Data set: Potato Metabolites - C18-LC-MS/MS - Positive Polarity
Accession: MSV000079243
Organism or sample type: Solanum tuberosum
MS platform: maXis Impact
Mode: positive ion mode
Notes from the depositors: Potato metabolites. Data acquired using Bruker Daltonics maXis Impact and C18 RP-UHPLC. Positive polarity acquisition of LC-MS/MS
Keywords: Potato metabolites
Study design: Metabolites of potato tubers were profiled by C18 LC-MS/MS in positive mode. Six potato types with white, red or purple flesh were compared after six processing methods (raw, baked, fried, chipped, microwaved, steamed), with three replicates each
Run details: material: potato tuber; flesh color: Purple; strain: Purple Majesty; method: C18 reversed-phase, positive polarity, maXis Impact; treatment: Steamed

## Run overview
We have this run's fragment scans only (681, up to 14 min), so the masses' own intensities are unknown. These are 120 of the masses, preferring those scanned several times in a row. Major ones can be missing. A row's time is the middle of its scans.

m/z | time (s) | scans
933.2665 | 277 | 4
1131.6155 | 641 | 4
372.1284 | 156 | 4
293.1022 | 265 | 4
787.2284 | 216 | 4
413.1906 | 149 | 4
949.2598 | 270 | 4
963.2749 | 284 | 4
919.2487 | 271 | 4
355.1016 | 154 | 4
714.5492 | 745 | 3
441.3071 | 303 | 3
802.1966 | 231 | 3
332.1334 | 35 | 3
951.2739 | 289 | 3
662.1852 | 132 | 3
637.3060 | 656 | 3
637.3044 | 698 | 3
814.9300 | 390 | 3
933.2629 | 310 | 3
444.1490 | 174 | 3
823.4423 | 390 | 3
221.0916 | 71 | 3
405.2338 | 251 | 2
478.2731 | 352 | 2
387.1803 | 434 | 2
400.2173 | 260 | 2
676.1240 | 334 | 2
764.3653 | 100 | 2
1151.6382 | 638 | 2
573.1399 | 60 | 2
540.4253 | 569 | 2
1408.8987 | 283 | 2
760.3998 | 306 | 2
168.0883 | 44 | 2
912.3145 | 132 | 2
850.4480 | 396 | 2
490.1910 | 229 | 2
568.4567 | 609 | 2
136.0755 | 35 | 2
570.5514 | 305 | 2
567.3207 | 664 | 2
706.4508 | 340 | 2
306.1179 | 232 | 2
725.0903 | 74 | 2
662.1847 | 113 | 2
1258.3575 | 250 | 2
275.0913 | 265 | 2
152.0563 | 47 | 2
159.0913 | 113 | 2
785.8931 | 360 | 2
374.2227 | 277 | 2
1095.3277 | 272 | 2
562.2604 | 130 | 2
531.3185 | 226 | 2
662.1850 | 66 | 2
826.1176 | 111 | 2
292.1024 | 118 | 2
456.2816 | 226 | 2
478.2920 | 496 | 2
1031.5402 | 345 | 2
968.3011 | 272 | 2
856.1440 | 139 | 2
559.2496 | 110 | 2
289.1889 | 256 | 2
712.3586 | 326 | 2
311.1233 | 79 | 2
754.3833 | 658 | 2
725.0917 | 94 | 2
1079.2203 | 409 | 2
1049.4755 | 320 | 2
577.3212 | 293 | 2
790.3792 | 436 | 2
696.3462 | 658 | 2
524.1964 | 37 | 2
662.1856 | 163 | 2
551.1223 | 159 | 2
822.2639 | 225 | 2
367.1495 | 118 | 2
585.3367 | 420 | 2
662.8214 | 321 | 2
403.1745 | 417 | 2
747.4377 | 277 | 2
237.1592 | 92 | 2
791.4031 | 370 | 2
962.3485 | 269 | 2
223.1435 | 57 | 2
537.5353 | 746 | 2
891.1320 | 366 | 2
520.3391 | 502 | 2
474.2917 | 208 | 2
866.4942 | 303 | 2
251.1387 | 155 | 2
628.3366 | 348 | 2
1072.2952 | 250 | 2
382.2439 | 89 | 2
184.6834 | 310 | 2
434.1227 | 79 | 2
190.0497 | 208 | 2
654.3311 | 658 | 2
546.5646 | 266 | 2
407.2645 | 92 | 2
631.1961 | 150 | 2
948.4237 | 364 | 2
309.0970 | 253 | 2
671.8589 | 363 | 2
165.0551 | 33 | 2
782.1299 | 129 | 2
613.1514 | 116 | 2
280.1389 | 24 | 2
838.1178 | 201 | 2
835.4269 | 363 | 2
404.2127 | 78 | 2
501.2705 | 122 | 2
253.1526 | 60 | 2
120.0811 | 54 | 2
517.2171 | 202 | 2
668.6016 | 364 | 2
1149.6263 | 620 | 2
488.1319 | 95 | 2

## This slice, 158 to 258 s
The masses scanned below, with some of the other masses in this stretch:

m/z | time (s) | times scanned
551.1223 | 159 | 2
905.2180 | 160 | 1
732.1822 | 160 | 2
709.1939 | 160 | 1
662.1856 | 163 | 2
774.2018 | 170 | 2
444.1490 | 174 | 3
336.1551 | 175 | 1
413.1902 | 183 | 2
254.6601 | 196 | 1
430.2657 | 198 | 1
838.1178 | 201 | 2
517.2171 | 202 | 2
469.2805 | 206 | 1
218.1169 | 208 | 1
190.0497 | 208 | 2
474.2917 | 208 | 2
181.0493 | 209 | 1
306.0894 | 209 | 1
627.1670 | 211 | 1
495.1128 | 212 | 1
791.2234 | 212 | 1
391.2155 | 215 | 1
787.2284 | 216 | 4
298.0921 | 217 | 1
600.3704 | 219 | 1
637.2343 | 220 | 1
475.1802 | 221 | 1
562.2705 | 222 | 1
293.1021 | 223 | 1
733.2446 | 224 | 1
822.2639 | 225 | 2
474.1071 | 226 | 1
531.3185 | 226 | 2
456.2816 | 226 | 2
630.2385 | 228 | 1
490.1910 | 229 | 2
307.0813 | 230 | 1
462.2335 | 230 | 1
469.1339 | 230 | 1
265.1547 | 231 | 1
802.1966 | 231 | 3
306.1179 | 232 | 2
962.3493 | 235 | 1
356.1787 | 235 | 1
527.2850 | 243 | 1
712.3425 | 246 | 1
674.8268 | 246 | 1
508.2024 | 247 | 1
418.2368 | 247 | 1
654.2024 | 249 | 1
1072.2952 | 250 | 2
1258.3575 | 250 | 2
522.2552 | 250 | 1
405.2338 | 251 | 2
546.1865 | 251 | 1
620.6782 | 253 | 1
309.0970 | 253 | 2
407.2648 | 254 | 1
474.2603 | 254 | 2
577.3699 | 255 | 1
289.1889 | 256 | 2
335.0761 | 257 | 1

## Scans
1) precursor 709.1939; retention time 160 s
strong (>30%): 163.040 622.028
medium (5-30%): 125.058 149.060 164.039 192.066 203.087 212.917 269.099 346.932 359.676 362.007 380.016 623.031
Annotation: Ion formula probably C32H37O18+. This ion alone may not settle the call. Some main peaks are unassigned, so the spectrum may be mixed.

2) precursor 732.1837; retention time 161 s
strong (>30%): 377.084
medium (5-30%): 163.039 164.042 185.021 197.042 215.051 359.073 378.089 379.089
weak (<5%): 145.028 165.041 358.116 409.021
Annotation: Ion formula C32H36NaO18+; adduct and structure open. The selected precursor is its M+1 isotope peak. Estimated probability 0.98.

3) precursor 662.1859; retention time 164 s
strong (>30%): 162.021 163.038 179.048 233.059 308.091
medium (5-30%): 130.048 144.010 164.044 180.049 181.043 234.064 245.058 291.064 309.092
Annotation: Ion C26H36N3O15S+, likely [M+H]+ of C26H35N3O15S; structure open. Estimated probability 0.89. Class: Carboxylic acids and derivatives.
Peak assignments:
  144.010 = C5H6NO2S+
  162.021 = C5H8NO3S+
  163.038 = C9H7O3+
  181.043 = C8H9N2OS+

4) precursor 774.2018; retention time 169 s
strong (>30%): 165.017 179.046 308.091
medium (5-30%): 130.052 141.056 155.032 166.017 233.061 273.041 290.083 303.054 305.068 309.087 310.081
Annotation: Ion C31H40N3O18S+, likely [M+H]+ of C31H39N3O18S; structure open. Estimated probability 0.86. Class: Carboxylic acids and derivatives. A better scan would help confirm this.
Peak assignments:
  130.052 = C8H6N2+•
  155.032 = C5H5N3O3+•
  165.017 = C8H5O4+
  166.017 = C4H8NO4S+
  179.046 = C8H7N2O3+
  305.068 = C12H17O7S+
  310.081 = C16H12N3O4+

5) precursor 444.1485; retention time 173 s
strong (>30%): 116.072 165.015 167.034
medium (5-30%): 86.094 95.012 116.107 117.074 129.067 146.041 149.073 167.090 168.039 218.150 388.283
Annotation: Small ions: 116.107 C6H14NO+, 95.012 C5H3O2+.

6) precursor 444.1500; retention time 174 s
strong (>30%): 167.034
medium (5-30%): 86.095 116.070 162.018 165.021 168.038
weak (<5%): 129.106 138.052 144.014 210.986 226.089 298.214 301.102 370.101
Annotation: Small ions: 116.070 C5H10NO2+, 86.095 C5H12N+.

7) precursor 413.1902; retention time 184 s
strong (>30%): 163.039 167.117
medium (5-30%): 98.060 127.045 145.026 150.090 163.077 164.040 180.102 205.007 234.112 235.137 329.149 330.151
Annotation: Ion formula probably C19H29N2O8+. A better scan would help confirm this. Estimated probability 0.56.
Peak assignments:
  98.060 = C5H8NO+
  163.039 = C9H7O3+
  167.117 = C9H15N2O+
  180.102 = C10H14NO2+
  205.007 = C5H5N2O7+
  234.112 = C13H16NO3+
  235.137 = C17H17N+•
  329.149 = C18H21N2O4+
Structure candidates for C19H28N2O8 [M+H]+, most likely first:
  10% O=C(C=Cc1ccc(O)c(O)c1)NCCCCNCC(=O)C(O)C(O)C(O)CO (in silico)
  90% none of these

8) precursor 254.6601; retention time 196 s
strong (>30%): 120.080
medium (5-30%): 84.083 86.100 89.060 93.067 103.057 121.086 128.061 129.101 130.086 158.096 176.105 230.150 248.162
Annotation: Not annotated.

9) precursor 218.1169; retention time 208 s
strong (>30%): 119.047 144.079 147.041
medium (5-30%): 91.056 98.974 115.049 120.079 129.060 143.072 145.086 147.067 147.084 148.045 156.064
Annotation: Ion formula C13H16NO2+; adduct and structure open. A better scan would help confirm this. Some main peaks are unassigned, so the spectrum may be mixed.

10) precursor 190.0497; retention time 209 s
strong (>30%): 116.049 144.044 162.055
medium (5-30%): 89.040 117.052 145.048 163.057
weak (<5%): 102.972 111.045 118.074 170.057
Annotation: [M+H]+ of C10H7NO3, probably Kynurenic acid, O=C(O)c1cc(=O)c2ccccc2[nH]1. Estimated probability 0.83. Class: Quinolines and derivatives. A better scan would help confirm this.
Peak assignments:
  116.049 = C8H6N+ loss of C2H2O3
  144.044 = C9H6NO+ loss of CH2O2
  162.055 = C9H8NO2+ loss of CO
Structure candidates for C10H7NO3 [M+H]+, most likely first:
  83% Kynurenic acid, O=C(O)c1cc(=O)c2ccccc2[nH]1
  17% none of these

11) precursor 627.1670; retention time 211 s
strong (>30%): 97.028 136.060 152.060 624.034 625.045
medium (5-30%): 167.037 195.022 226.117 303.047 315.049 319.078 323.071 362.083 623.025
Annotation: Ion formula probably C21H28N10O11P+. Estimated probability 0.58.
Peak assignments:
  97.028 = C5H5O2+
  136.060 = C4H10NO4+
Structure candidates for C21H27N10O11P [M+H]+, most likely first:
  22% COC1C(CO)OC(n2cnc3c(=O)[nH]c(N)nc32)C1OP(=O)(O)OCC1OC(n2cnc3c(N)ncnc32)C(O)C1O
  6% CCOC1C(COP(=O)(O)OC2C(O)OC(n3cnc4c(=O)[nH]c(N)nc43)C2O)OC(n2cnc3c(N)ncnc32)C1O
  3% CCOC1C(COP(=O)(O)OC2C(O)C(O)OC2n2cnc3c(=O)[nH]c(N)nc32)OC(n2cnc3c(N)ncnc32)C1O
  69% none of these

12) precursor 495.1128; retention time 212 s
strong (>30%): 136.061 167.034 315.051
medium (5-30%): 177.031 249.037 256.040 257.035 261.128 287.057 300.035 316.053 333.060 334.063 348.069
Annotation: Ion formula probably C22H23O13+. Estimated probability 0.80.
Peak assignments:
  167.034 = C8H7O4+
  261.128 = C19H17O+
  287.057 = C15H11O6+
  315.051 = C16H11O7+
  333.060 = C16H13O8+
  348.069 = C13H16O11+•

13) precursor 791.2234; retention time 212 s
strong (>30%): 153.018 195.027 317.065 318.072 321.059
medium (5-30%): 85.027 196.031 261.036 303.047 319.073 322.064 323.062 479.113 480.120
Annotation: Ion formula probably C33H43O22+. Estimated probability 0.87.
Peak assignments:
  153.018 = C7H5O4+
  195.027 = C9H7O5+
  303.047 = C15H11O7+
  317.065 = C16H13O7+
  318.072 = C16H14O7+•
  321.059 = C15H13O8+

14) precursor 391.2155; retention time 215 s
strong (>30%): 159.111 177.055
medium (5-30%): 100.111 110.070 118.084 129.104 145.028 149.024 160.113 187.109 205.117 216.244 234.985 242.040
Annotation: Small ions: 100.111 C6H14N+.

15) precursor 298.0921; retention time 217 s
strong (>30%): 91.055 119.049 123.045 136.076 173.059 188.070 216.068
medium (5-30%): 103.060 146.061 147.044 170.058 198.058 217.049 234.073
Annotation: Ion C13H16NO7+, likely [M+H]+ of C13H15NO7; structure open. Estimated probability 0.79.
Peak assignments:
  91.055 = C7H7+
  119.049 = C8H7O+
  123.045 = C7H7O2+
  136.076 = C8H10NO+
  146.061 = C9H8NO+
  147.044 = C9H7O2+
  170.058 = C8H10O4+•
  173.059 = C11H9O2+
  188.070 = C11H10NO2+
  217.049 = C12H9O4+
Structure candidates for C13H15NO7 [M+H]+, most likely first:
  39% O=C(O)CC(O)C(=O)NC(Cc1ccc(O)cc1)C(=O)O
  61% none of these

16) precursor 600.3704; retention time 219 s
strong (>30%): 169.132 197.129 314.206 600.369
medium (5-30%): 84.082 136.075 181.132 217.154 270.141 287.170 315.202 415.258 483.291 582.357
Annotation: Ion formula probably C27H50N7O8+. Estimated probability 0.57.
Peak assignments:
  136.075 = C8H10NO+
  169.132 = C9H17N2O+
  181.132 = C10H17N2O+
  197.129 = C10H17N2O2+
  217.154 = C10H21N2O3+
  270.141 = C7H20N5O6+
  287.170 = C12H23N4O4+
  315.202 = C14H27N4O4+
  415.258 = C24H35N2O4+
  582.357 = C27H48N7O7+ loss of H2O
  600.369 = C27H50N7O8+ (precursor)

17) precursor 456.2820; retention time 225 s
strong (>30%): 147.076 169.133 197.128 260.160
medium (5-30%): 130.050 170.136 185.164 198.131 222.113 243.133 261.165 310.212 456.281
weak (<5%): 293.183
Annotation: Ion C21H38N5O6+, likely [M+H]+ of C21H37N5O6; structure open. Estimated probability 0.99.
Peak assignments:
  130.050 = C5H8NO3+
  147.076 = C5H11N2O3+
  169.133 = C9H17N2O+
  185.164 = C10H21N2O+
  197.128 = C10H17N2O2+
  222.113 = C12H16NO3+
  243.133 = C11H19N2O4+
  260.160 = C11H22N3O4+
  310.212 = C16H28N3O3+
  456.281 = C21H38N5O6+ (precursor)
Structure candidates for C21H37N5O6 [M+H]+, most likely first:
  14% CC(C)CC(NC(=O)C(NC(=O)C1CCCN1)C(C)C)C(=O)NC(CCC(N)=O)C(=O)O (in silico)
  7% CCC(C)C(NC(=O)C(NC(=O)C1CCCN1)C(C)C)C(=O)NC(CCC(N)=O)C(=O)O (in silico)
  79% none of these

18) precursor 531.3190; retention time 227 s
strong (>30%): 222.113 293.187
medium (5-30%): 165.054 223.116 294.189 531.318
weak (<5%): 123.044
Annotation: [M+H]+ of C28H42N4O6, probably Kukoamine A, O=C(CCc1ccc(O)c(O)c1)NCCCNCCCCNCCCNC(=O)CCc1ccc(O)c(O)c1. Estimated probability 0.80. Class: Phenols.
Peak assignments:
  123.044 = C7H7O2+ (*Cc1ccc(O)c(O)c1)
  165.054 = C9H9O3+ (*C(=O)CCc1ccc(O)c(O)c1)
  222.113 = C12H16NO3+ (*CCCNC(=O)CCc1ccc(O)c(O)c1)
  293.187 = C16H25N2O3+ (*CCCCNCCCNC(=O)CCc1ccc(O)c(O)c1)
  531.318 = C28H43N4O6+ (precursor)
Structure candidates for C28H42N4O6 [M+H]+, most likely first:
  80% Kukoamine A, O=C(CCc1ccc(O)c(O)c1)NCCCNCCCCNCCCNC(=O)CCc1ccc(O)c(O)c1
  14% Kukoamine B, NCCCN(CCCCNCCCNC(=O)CCc1ccc(O)c(O)c1)C(=O)CCc1ccc(O)c(O)c1
  6% none of these

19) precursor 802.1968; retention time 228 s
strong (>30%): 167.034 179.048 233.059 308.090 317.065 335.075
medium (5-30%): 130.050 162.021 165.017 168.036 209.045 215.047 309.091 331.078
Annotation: Ion C32H40N3O19S+, likely [M+H]+ of C32H39N3O19S; structure open. Estimated probability 0.95. Class: Carboxylic acids and derivatives.
Peak assignments:
  130.050 = C5H8NO3+
  167.034 = C8H7O4+
  209.045 = C10H9O5+
  215.047 = C8H11N2O3S+

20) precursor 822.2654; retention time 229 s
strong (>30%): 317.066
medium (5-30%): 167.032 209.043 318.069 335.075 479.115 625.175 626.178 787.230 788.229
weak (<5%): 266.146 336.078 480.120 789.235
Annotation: Ion formula probably C34H48NO22+. This ion alone may not settle the call. Estimated probability 0.74.
Peak assignments:
  209.043 = C10H9O5+
  317.066 = C16H13O7+
  335.075 = C16H15O8+
  479.115 = C22H23O12+
  625.175 = C28H33O16+
  787.230 = C34H43O21+ loss of H2O + NH3
  788.229 = C33H42NO21+

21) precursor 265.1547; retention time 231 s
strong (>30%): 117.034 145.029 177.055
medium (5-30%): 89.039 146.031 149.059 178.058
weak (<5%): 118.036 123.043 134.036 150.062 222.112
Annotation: C14H20N2O3, seen as [M+H]+. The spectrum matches Feruloylputrescine, COc1cc(C=CC(=O)NCCCCN)ccc1O (MSI level 2). Stereochemistry is not determined.
Peak assignments:
  89.039 = C7H5+
  117.034 = C8H5O+
  145.029 = C9H5O2+
  149.059 = C9H9O2+ (*C=Cc1ccc(O)c(OC)c1)
  177.055 = C10H9O3+ feruloyl acylium

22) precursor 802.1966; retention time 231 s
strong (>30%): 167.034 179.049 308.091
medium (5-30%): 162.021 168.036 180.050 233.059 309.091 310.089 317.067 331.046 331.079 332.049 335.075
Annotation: Ion C32H40N3O19S+, likely [M+H]+ of C32H39N3O19S; structure open. Estimated probability 0.95. Class: Carboxylic acids and derivatives.
Peak assignments:
  162.021 = C5H8NO3S+
  167.034 = C8H7O4+

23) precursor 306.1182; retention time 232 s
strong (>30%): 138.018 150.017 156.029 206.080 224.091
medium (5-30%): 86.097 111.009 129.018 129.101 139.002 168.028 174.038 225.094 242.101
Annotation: Ion C12H20NO8+, likely [M+H]+ of C12H19NO8; structure open. Estimated probability 0.96. Class: Carboxylic acids and derivatives.
Peak assignments:
  86.097 = C5H12N+
  111.009 = C5H3O3+
  129.018 = C5H5O4+
  138.018 = C6H4NO3+
  156.029 = C6H6NO4+
  168.028 = C7H6NO4+
  174.038 = C6H8NO5+
  206.080 = C11H12NO3+
  224.091 = C11H14NO4+
  242.101 = C11H16NO5+ loss of CH2O2 + H2O
Structure candidates for C12H19NO8 [M+H]+, most likely first:
  6% CC(C)CC(NC(=O)C(O)(CC(=O)O)CC(=O)O)C(=O)O (in silico)
  4% CCC(C)C(NC(=O)C(O)(CC(=O)O)CC(=O)O)C(=O)O (in silico)
  90% none of these

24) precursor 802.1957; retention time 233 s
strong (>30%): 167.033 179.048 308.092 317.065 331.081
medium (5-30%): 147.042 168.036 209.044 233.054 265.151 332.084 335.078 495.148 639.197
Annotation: Ion C32H40N3O19S+, likely [M+H]+ of C32H39N3O19S; structure open. Estimated probability 0.90. Class: Carboxylic acids and derivatives. A better scan would help confirm this.
Peak assignments:
  147.042 = C7H5N3O+•
  167.033 = C8H7O4+
  209.044 = C10H9O5+
  233.054 = C11H9N2O4+

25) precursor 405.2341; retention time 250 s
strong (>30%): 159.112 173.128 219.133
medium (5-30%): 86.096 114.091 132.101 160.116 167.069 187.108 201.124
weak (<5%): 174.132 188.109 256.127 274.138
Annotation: Ion C17H33N4O7+, likely [M+H]+ of C17H32N4O7; structure open. Estimated probability 0.98. Class: Polypeptides.
Peak assignments:
  86.096 = C5H12N+
  114.091 = C6H12NO+
  132.101 = C6H14NO2+
  159.112 = C7H15N2O2+
  167.069 = C9H11O3+
  173.128 = C8H17N2O2+
  187.108 = C8H15N2O3+
  201.124 = C9H17N2O3+
  219.133 = C9H19N2O4+
Structure candidates for C17H32N4O7 [M+H]+, most likely first:
  16% CC(C)CC(NC(=O)C(CO)NC(=O)C(NC(=O)C(N)CO)C(C)C)C(=O)O (in silico)
  6% CCC(C)C(NC(=O)C(CO)NC(=O)C(NC(=O)C(N)CO)C(C)C)C(=O)O (in silico)
  78% none of these

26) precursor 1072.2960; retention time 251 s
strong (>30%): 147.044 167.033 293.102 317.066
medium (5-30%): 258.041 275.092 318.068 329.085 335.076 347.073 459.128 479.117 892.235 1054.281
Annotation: Losses from the precursor: H2O to 1054.281, C6H12O6 to 892.235.

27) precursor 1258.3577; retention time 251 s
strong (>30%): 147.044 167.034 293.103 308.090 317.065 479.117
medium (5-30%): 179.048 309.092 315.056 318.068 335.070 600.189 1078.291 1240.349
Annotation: Losses from the precursor: H2O to 1240.349, C6H12O6 to 1078.291.

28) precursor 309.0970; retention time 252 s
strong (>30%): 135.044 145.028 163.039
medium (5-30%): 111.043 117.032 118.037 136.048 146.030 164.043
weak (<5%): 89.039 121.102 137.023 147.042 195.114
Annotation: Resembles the [M+H]+ spectrum of Dattelic acid (O=C(C=Cc1ccc(O)c(O)c1)OC1CC(C(=O)O)=CC(O)C1O, m/z 337.0918); the precursor differs by -CO. Formula C15H16O7, [M+H]+. The link is tentative.
Peak assignments:
  89.039 = C7H5+
  111.043 = C6H7O2+
  117.032 = C8H5O+
  135.044 = C8H7O2+
  145.028 = C9H5O2+
  163.039 = C9H7O3+

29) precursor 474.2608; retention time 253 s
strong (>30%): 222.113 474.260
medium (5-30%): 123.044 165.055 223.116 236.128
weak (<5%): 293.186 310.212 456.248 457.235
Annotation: [M+H]+ of C25H35N3O6, probably Di-dihydrocaffeoyl spermidine, O=C(CCc1ccc(O)c(O)c1)NCCCCNCCCNC(=O)CCc1ccc(O)c(O)c1. Estimated probability 0.81. Class: Phenols.
Peak assignments:
  123.044 = C7H7O2+ (*Cc1ccc(O)c(O)c1)
  165.055 = C9H9O3+ (*C(=O)CCc1ccc(O)c(O)c1)
  222.113 = C12H16NO3+ (*CCCNC(=O)CCc1ccc(O)c(O)c1)
  236.128 = C13H18NO3+ (*CCCCNC(=O)CCc1ccc(O)c(O)c1)
  474.260 = C25H36N3O6+ (precursor)
Structure candidates for C25H35N3O6 [M+H]+, most likely first:
  81% Di-dihydrocaffeoyl spermidine, O=C(CCc1ccc(O)c(O)c1)NCCCCNCCCNC(=O)CCc1ccc(O)c(O)c1
  6% NCCCCN(CCCNC(=O)CCc1ccc(O)c(O)c1)C(=O)CCc1ccc(O)c(O)c1
  3% NCCCNCCCCN(C(=O)CCc1ccc(O)c(O)c1)C(=O)CCc1ccc(O)c(O)c1
  3% NCCCN(CCCCNC(=O)CCc1ccc(O)c(O)c1)C(=O)CCc1ccc(O)c(O)c1
  7% none of these

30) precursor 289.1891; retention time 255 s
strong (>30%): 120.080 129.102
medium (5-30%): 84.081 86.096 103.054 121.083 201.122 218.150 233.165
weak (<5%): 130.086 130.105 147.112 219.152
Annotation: Small ions: 120.080 C8H10N+, 103.054 C8H7+, 86.096 C5H12N+, 84.081 C5H10N+. Commonly read as 120.080 (phenylalanine immonium), 84.081 (lysine or pipecolate immonium), though other structures fit. Formula candidates: C17H25N2O2+, score 0.14.

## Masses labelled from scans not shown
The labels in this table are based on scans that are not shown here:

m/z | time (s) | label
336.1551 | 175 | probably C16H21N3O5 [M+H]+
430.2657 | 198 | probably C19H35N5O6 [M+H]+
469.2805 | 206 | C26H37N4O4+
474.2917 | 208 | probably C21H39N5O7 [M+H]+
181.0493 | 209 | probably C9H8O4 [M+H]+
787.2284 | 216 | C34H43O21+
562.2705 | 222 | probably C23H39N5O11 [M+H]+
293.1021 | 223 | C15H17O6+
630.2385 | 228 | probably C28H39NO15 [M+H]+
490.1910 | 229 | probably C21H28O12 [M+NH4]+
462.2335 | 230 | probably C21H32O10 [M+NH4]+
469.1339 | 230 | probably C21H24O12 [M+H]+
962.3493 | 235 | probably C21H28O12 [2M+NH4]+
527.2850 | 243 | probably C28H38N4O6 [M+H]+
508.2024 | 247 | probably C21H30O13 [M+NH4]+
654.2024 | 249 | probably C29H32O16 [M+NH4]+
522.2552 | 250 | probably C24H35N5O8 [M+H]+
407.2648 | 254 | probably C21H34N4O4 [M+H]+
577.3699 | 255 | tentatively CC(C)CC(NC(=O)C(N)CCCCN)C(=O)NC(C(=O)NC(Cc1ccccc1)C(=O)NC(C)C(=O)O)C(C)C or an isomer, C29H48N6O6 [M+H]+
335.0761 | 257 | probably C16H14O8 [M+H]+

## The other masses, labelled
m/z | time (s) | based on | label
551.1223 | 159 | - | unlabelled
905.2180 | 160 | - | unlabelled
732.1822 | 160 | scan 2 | perhaps an isotope peak of C32H36NaO18+
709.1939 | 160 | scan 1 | tentatively C32H37O18+ (the spectrum may be mixed)
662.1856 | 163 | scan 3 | probably C26H35N3O15S [M+H]+
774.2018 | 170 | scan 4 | probably C31H39N3O18S [M+H]+
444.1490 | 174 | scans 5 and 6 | unlabelled
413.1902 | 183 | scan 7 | tentatively C19H29N2O8+
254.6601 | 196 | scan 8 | unlabelled
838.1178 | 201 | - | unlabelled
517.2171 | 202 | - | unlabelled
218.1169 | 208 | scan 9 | probably C13H16NO2+ (the spectrum may be mixed)
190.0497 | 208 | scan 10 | likely Kynurenic acid, C10H7NO3 [M+H]+
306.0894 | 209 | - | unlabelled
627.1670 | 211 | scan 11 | tentatively C21H28N10O11P+
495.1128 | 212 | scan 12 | tentatively C22H23O13+
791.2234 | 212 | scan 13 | tentatively C33H43O22+
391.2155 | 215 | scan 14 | unlabelled
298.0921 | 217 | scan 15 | probably C13H15NO7 [M+H]+
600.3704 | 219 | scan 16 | tentatively C27H50N7O8+
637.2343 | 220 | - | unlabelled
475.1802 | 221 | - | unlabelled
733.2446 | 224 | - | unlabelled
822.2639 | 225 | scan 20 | tentatively C34H48NO22+
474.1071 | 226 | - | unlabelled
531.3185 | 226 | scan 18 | likely Kukoamine A, C28H42N4O6 [M+H]+
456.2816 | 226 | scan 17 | probably C21H37N5O6 [M+H]+
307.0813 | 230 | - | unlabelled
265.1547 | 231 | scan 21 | putatively Feruloylputrescine, C14H20N2O3 [M+H]+
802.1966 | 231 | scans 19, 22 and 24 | probably C32H39N3O19S [M+H]+
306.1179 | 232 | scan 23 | probably C12H19NO8 [M+H]+
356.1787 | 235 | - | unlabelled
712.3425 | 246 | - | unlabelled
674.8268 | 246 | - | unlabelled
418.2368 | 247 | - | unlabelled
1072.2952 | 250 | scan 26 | unlabelled
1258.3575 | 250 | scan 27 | unlabelled
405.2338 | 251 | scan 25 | probably C17H32N4O7 [M+H]+
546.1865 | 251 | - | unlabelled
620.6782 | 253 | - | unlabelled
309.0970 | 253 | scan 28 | probably C15H16O7 [M+H]+
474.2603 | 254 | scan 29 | likely Di-dihydrocaffeoyl spermidine, C25H35N3O6 [M+H]+
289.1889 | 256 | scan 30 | unlabelled